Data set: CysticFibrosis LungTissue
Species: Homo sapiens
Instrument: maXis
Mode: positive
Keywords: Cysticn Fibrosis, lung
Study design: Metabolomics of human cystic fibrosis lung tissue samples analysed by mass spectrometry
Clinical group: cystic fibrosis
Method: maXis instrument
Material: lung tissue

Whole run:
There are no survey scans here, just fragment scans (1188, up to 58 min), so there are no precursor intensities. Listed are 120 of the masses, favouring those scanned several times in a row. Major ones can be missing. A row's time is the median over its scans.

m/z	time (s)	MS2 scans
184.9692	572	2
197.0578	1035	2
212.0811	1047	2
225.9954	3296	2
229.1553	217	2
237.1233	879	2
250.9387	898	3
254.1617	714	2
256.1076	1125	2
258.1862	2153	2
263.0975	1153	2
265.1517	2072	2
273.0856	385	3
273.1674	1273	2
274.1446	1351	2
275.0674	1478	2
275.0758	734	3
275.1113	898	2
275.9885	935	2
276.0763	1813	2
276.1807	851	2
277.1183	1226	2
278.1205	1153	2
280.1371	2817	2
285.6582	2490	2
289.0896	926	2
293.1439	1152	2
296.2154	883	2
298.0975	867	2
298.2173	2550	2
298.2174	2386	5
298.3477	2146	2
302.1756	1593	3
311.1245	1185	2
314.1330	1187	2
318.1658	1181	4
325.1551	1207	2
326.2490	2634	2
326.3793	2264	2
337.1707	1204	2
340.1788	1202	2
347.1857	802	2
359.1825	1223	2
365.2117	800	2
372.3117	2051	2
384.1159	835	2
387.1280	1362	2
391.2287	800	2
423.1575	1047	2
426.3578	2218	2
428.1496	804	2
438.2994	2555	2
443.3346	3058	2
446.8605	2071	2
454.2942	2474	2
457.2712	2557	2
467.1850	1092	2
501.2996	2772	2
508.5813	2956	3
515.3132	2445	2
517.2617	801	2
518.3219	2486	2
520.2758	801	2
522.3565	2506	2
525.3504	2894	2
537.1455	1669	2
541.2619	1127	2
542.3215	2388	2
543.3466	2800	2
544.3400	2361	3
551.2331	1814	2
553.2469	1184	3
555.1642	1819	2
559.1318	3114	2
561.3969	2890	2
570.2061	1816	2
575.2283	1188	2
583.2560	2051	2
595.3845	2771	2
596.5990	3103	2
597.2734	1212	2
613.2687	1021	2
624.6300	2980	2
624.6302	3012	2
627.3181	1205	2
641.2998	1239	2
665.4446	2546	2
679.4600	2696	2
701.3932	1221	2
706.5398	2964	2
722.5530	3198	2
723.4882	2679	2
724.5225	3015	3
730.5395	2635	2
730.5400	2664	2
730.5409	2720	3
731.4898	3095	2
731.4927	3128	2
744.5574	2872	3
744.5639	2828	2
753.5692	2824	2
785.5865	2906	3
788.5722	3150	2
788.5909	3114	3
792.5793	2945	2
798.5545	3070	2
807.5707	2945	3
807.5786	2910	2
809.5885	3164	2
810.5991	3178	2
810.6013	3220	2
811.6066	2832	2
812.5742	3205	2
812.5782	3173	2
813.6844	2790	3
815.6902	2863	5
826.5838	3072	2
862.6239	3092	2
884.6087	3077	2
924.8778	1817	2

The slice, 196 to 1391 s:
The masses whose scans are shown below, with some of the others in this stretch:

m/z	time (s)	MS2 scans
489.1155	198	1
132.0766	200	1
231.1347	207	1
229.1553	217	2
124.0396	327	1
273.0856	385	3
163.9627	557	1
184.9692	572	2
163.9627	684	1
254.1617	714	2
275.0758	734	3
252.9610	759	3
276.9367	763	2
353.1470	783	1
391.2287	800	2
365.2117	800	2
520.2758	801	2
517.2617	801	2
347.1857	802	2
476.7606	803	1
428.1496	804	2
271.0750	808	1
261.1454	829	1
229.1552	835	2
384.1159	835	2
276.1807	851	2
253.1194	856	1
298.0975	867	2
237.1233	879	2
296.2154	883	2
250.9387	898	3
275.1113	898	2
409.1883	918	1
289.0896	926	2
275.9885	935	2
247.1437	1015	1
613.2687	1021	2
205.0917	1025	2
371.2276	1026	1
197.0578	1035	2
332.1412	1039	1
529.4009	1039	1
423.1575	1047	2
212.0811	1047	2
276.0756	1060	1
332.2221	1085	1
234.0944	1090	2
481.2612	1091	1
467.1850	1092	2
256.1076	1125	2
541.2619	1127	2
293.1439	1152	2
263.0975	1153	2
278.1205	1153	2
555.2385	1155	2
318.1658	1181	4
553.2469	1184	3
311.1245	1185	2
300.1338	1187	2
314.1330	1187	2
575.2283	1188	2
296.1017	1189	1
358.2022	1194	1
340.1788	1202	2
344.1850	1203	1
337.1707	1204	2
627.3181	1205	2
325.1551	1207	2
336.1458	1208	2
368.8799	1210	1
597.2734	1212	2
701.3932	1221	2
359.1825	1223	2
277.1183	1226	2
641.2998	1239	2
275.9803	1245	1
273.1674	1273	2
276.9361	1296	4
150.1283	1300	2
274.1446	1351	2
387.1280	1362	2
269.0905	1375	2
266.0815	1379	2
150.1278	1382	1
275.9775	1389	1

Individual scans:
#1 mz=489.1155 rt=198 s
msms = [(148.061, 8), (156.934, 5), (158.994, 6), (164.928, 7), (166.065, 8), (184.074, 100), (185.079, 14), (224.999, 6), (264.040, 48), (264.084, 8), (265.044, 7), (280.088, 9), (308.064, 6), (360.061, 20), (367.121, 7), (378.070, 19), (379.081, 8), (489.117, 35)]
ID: Composition C14H27N4O11P2+; not identified further. Class: Pyrimidine nucleotides.
Peak formulas, by exact mass: 148.061 C5H10NO4+ | 489.117 precursor

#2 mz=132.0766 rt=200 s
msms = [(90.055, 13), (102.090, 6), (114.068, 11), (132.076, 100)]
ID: C4H10N3O2+; most likely C4H9N3O2 as [M+H]+. No structure assigned.
Candidates for C4H9N3O2 [M+H]+, with the chance of each: 44% Creatine, CN(CC(=O)O)C(=N)N | 11% 3-Guanidinopropionic acid, NC(N)=NCCC(=O)O | 3% 2-carbamimidamidopropanoic acid, CC(NC(=N)N)C(=O)O | 42% none of these
Peak formulas, by exact mass: 90.055 C3H8NO2+ loss of CH2N2 | 114.068 C4H8N3O+ loss of H2O | 132.076 precursor

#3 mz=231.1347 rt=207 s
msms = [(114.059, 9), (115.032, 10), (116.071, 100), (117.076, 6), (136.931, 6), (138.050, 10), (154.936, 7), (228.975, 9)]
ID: Ion formula probably C10H19N2O4+.
Peak formulas, by exact mass: 116.071 C5H10NO2+

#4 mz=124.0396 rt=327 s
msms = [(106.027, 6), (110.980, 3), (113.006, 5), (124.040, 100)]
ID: Ion formula probably C6H6NO2+.

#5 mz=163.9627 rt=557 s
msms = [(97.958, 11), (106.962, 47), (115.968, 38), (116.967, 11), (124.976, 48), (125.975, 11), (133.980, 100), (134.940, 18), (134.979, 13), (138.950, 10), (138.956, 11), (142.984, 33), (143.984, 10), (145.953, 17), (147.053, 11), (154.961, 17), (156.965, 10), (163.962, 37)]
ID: Reads as inorganic or metal-containing ion.

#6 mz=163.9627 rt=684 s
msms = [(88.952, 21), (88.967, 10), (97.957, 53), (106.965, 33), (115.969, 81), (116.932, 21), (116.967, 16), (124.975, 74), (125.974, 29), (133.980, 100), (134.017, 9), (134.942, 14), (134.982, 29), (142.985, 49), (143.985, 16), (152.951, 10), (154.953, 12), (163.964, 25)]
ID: Reads as inorganic or metal-containing ion.

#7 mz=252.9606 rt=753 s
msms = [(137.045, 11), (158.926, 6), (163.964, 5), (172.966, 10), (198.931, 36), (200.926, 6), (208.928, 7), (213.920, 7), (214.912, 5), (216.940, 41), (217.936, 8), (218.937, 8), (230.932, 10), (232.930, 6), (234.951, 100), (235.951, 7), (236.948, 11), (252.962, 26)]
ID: Reads as inorganic or metal-containing ion.

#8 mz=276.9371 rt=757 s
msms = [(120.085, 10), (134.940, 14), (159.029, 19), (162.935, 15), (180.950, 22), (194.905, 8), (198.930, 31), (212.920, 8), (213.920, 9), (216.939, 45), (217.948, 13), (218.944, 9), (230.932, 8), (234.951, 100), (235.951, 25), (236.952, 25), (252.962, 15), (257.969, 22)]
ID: Reads as inorganic or metal-containing ion.

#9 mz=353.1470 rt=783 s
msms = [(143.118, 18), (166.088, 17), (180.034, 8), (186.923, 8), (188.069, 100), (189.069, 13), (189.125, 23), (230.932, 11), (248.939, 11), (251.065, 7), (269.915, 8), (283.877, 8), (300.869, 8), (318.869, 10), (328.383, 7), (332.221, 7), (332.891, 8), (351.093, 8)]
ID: Composition C18H22N2NaO4+; not identified further. Another ion of the same compound would help confirm this.
Peak formulas, by exact mass: 143.118 C7H15N2O+ | 166.088 C9H12NO2+

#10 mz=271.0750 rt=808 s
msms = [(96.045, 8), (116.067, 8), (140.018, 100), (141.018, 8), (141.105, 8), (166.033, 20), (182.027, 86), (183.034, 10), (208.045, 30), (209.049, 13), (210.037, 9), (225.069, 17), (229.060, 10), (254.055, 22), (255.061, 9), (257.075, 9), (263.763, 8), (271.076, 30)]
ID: [M+H]+ of C11H14N2O4S, probably 3-(Cystein-S-yl)paracetamol, CC(=O)Nc1ccc(O)c(SCC(N)C(=O)O)c1. Class: Carboxylic acids and derivatives.
Candidates for C11H14N2O4S [M+H]+, with the chance of each: 71% 3-(Cystein-S-yl)paracetamol, CC(=O)Nc1ccc(O)c(SCC(N)C(=O)O)c1 | 29% none of these
Peak formulas, by exact mass: 96.045 C5H6NO+ | 140.018 C6H6NOS+ | 166.033 C8H8NOS+ | 182.027 C8H8NO2S+ from *Sc1cc(NC(C)=O)ccc1O | 208.045 C10H10NO2S+ loss of CH5NO2 | 225.069 C10H13N2O2S+ loss of CH2O2 | 271.076 precursor

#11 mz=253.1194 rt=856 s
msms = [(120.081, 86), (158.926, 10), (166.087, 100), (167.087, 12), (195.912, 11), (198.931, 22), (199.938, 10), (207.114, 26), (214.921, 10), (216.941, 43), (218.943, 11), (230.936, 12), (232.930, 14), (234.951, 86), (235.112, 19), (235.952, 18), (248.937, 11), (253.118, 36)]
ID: Ion formula probably C12H17N2O4+.

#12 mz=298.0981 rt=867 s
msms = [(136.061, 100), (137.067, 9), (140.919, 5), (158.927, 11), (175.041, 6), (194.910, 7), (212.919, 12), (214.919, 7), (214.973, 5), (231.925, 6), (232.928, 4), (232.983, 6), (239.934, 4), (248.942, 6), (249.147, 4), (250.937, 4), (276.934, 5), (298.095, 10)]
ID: Ion formula probably C11H16N5O3S+. This scan alone may not settle the call.
Candidates for C11H15N5O3S [M+H]+, with the chance of each: 35% 5'-methylthioadenosine, CSCC1OC(n2cnc3c(N)ncnc32)C(O)C1O | 6% CSC1C(O)C(CO)OC1n1cnc2c(N)ncnc21 | 59% none of these
Peak formulas, by exact mass: 136.061 C5H6N5+ | 298.095 precursor

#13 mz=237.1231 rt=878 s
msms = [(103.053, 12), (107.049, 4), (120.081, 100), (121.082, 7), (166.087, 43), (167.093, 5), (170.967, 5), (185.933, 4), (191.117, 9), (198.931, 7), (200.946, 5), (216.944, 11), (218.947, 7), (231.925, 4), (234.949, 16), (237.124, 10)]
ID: C12H17N2O3+; most likely C12H16N2O3 as [M+H]+. No structure assigned. Class: Carboxylic acids and derivatives.
Peak formulas, by exact mass: 103.053 C8H7+ | 107.049 C7H7O+ | 120.081 C8H10N+ | 166.087 C9H12NO2+ loss of C3H5NO | 191.117 C11H15N2O+ loss of CH2O2 | 237.124 precursor

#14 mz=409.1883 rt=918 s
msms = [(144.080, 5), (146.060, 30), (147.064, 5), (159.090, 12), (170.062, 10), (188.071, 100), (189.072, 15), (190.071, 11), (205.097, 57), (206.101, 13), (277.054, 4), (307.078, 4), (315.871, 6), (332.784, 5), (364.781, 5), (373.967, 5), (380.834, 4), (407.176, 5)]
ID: Composition C22H25N4O4+; not identified further. Class: Indoles and derivatives.
Peak formulas, by exact mass: 144.080 C10H10N+ | 146.060 C9H8NO+ | 159.090 C10H11N2+ | 170.062 C11H8NO+ | 188.071 C11H10NO2+ | 205.097 C11H13N2O2+

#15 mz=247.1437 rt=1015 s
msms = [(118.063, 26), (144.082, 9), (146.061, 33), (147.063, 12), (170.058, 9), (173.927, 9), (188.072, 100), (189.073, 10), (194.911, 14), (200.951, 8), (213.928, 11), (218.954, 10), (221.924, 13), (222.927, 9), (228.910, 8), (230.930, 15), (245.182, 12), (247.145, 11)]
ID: Composition C14H19N2O2+; not identified further.
Peak formulas, by exact mass: 144.082 C10H10N+ | 146.061 C9H8NO+ | 188.072 C11H10NO2+ loss of C3H9N | 247.145 precursor

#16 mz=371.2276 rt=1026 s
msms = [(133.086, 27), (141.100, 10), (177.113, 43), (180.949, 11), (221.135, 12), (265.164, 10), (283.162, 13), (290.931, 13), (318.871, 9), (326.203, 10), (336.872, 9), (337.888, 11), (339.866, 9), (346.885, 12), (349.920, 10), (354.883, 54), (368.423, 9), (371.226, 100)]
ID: Ion formula probably C16H35O9+.

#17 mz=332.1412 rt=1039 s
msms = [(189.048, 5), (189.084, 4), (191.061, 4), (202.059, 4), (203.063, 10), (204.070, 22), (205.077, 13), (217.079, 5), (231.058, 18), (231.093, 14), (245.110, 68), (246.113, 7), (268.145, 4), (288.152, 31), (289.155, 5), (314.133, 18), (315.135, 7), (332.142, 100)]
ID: C17H19FN3O3+; most likely C17H18FN3O3 as [M+H]+. No structure assigned.
Peak formulas, by exact mass: 189.048 C10H6FN2O+ | 189.084 C11H10FN2+ | 191.061 C10H8FN2O+ | 231.058 C12H8FN2O2+ | 288.152 C16H19FN3O+ loss of CO2 | 314.133 C17H17FN3O2+ loss of H2O | 332.142 precursor

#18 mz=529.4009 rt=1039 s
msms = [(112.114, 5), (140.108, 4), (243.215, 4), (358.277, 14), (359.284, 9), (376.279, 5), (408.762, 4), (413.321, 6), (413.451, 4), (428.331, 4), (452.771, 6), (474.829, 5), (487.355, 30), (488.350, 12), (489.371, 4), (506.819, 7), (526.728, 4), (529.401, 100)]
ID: [M]+ of C32H53N2O4; best candidate, uncertain: Rocuronium, C=CC[N+]1(C2CC3C4CCC5CC(O)C(N6CCOCC6)CC5(C)C4CCC3(C)C2OC(C)=O)CCCC1.

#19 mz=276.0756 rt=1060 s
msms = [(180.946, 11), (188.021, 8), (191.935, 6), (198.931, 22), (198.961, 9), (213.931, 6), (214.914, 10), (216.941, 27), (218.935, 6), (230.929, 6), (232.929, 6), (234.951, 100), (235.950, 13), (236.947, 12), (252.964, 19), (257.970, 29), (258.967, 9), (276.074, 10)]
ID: Reads as metal adduct ion. This scan alone may not settle the call.

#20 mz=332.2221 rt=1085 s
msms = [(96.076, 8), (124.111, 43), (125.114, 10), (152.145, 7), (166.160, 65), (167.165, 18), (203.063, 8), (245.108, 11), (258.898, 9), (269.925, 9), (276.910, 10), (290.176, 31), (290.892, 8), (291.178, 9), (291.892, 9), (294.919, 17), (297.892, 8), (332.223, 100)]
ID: Composition C20H30NO3+; not identified further.

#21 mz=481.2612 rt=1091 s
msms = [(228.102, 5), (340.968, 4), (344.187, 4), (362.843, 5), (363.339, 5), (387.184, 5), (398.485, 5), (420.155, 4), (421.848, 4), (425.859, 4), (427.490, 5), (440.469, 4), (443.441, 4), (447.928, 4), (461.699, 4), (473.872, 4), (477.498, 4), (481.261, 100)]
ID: Composition C20H42NaO11+; not identified further. Another ion of the same compound would help confirm this.

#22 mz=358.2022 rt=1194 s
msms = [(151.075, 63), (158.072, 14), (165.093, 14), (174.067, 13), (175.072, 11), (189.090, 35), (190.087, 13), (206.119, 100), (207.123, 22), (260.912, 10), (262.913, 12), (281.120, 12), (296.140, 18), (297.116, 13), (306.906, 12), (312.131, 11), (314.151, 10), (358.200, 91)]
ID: Composition C21H28NO4+; not identified further. Class: Isoquinolines and derivatives.
Peak formulas, by exact mass: 151.075 C9H11O2+ | 165.093 C10H13O2+ | 189.090 C12H13O2+ | 190.087 C11H12NO2+ | 206.119 C12H16NO2+ | 281.120 C18H17O3+ | 358.200 precursor

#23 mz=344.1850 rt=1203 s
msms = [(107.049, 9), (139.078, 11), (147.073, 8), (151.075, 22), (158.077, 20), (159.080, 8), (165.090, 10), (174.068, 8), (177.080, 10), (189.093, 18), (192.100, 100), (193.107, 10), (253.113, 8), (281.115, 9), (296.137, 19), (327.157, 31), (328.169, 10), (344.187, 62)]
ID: Composition C20H26NO4+; not identified further. Much of the strong signal is not assigned to this ion.

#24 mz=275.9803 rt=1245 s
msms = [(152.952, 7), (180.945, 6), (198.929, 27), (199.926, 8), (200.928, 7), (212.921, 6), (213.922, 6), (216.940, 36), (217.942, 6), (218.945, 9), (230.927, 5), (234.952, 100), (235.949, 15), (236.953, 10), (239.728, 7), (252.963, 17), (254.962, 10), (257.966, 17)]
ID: Reads as inorganic or metal-containing ion.

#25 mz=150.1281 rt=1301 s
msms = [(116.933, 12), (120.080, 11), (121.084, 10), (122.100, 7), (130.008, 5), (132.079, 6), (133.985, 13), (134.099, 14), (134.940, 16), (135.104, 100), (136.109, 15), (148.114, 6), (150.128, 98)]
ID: Ion formula probably C10H16N+. This scan alone may not settle the call.
Peak formulas, by exact mass: 120.080 C8H10N+ loss of C2H6 | 150.128 precursor

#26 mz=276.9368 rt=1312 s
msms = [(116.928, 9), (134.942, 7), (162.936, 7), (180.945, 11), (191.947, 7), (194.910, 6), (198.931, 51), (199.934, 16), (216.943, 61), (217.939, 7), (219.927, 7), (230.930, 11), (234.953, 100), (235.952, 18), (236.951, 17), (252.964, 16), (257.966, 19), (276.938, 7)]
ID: Reads as inorganic or metal-containing ion.

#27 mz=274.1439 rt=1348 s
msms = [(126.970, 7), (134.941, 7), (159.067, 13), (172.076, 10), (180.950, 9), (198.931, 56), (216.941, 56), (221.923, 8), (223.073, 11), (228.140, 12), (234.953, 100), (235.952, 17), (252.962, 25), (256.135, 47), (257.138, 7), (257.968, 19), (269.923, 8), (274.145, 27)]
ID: Ion formula probably C16H20NO3+. Much of the strong signal is not assigned to this ion.

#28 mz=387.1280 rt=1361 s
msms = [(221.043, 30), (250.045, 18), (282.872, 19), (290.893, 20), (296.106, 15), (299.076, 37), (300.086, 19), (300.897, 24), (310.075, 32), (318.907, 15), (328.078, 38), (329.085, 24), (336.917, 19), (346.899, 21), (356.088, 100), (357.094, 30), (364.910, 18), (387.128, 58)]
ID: Axitinib, CNC(=O)c1ccccc1Sc1ccc2c(C=Cc3ccccn3)[nH]nc2c1; C22H18N4OS, [M+H]+. No standard was run.

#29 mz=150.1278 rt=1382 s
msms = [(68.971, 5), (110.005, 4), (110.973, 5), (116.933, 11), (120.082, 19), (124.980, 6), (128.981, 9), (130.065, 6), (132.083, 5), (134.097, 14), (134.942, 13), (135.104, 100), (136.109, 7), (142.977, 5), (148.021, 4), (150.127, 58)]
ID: Composition C10H16N+; not identified further. This scan alone may not settle the call.
Peak formulas, by exact mass: 120.082 C8H10N+ loss of C2H6 | 134.097 C9H12N+ loss of CH4 | 150.127 precursor

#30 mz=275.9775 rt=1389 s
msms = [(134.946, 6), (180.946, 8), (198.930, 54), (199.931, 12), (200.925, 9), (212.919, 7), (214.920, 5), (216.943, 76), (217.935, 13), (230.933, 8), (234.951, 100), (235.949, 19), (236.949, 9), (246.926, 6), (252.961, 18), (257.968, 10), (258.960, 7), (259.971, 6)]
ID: Reads as inorganic or metal-containing ion.

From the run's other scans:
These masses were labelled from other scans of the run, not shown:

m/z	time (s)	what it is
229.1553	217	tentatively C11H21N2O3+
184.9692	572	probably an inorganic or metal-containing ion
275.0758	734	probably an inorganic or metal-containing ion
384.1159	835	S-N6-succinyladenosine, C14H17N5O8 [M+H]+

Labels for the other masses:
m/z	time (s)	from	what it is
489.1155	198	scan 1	C14H27N4O11P2+
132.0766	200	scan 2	probably C4H9N3O2 [M+H]+
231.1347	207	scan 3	tentatively C10H19N2O4+
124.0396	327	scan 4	tentatively C6H6NO2+
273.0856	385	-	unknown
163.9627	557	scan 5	probably an inorganic or metal-containing ion
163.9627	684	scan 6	probably an inorganic or metal-containing ion
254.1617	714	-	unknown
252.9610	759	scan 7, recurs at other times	probably an inorganic or metal-containing ion (perhaps background, or a peak's tail)
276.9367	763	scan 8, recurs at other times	probably an inorganic or metal-containing ion (perhaps background, or a peak's tail)
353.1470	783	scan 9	probably C18H22N2NaO4+
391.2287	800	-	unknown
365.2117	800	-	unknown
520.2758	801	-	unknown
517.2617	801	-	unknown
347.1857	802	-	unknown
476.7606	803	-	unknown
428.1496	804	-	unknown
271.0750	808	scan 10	likely 3-(Cystein-S-yl)paracetamol, C11H14N2O4S [M+H]+
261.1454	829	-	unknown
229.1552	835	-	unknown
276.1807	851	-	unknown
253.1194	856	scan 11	tentatively C12H17N2O4+
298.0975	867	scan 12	tentatively C11H16N5O3S+
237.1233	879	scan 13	probably C12H16N2O3 [M+H]+
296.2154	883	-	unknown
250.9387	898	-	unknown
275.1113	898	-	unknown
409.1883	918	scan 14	C22H25N4O4+
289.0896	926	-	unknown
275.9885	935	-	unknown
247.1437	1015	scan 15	C14H19N2O2+
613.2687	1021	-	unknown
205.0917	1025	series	probably an ethoxylated polymer, one of a series 44.026 Da apart in neutral mass
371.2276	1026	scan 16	tentatively C16H35O9+
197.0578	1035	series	probably an ethoxylated polymer, one of a series 44.026 Da apart in neutral mass
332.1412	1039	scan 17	probably C17H18FN3O3 [M+H]+
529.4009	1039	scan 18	tentatively Rocuronium, C32H53N2O4 [M]+
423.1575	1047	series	probably an ethoxylated polymer, one of a series 44.026 Da apart in neutral mass
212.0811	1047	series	probably an ethoxylated polymer, one of a series 44.026 Da apart in neutral mass
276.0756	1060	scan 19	probably a metal adduct ion
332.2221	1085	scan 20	probably C20H30NO3+
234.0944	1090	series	probably an ethoxylated polymer, one of a series 44.026 Da apart in neutral mass
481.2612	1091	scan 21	probably C20H42NaO11+
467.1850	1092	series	probably an ethoxylated polymer, one of a series 44.026 Da apart in neutral mass
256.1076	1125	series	probably an ethoxylated polymer, one of a series 44.026 Da apart in neutral mass
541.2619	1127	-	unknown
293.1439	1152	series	probably an ethoxylated polymer, one of a series 44.026 Da apart in neutral mass
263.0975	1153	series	probably an ethoxylated polymer, one of a series 44.026 Da apart in neutral mass
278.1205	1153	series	probably an ethoxylated polymer, one of a series 44.026 Da apart in neutral mass
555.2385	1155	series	probably an ethoxylated polymer, one of a series 44.026 Da apart in neutral mass
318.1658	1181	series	probably an ethoxylated polymer, one of a series 44.026 Da apart in neutral mass
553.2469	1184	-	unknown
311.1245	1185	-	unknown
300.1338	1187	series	probably an ethoxylated polymer, one of a series 44.026 Da apart in neutral mass
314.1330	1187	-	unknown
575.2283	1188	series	probably an ethoxylated polymer, one of a series 44.026 Da apart in neutral mass
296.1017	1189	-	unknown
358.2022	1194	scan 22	C21H28NO4+
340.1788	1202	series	probably an ethoxylated polymer, one of a series 44.026 Da apart in neutral mass
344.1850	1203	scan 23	probably C20H26NO4+ (the spectrum may be mixed)
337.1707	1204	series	probably an ethoxylated polymer, one of a series 44.026 Da apart in neutral mass
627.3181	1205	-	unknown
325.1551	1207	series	probably an ethoxylated polymer, one of a series 44.026 Da apart in neutral mass
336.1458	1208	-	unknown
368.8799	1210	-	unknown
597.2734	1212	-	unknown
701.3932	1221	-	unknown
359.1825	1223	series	probably an ethoxylated polymer, one of a series 44.026 Da apart in neutral mass
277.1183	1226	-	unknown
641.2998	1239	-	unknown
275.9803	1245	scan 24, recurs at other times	probably an inorganic or metal-containing ion (perhaps background, or a peak's tail)
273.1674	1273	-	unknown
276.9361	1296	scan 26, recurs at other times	probably an inorganic or metal-containing ion (perhaps background, or a peak's tail)
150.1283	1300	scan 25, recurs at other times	tentatively C10H16N+ (perhaps background, or a peak's tail)
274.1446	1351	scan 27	tentatively C16H20NO3+ (the spectrum may be mixed)
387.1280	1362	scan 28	likely Axitinib, C22H18N4OS [M+H]+
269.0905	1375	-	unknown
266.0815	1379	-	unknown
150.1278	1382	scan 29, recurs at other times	probably C10H16N+ (perhaps background, or a peak's tail)
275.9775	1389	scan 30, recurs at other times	probably an inorganic or metal-containing ion (perhaps background, or a peak's tail)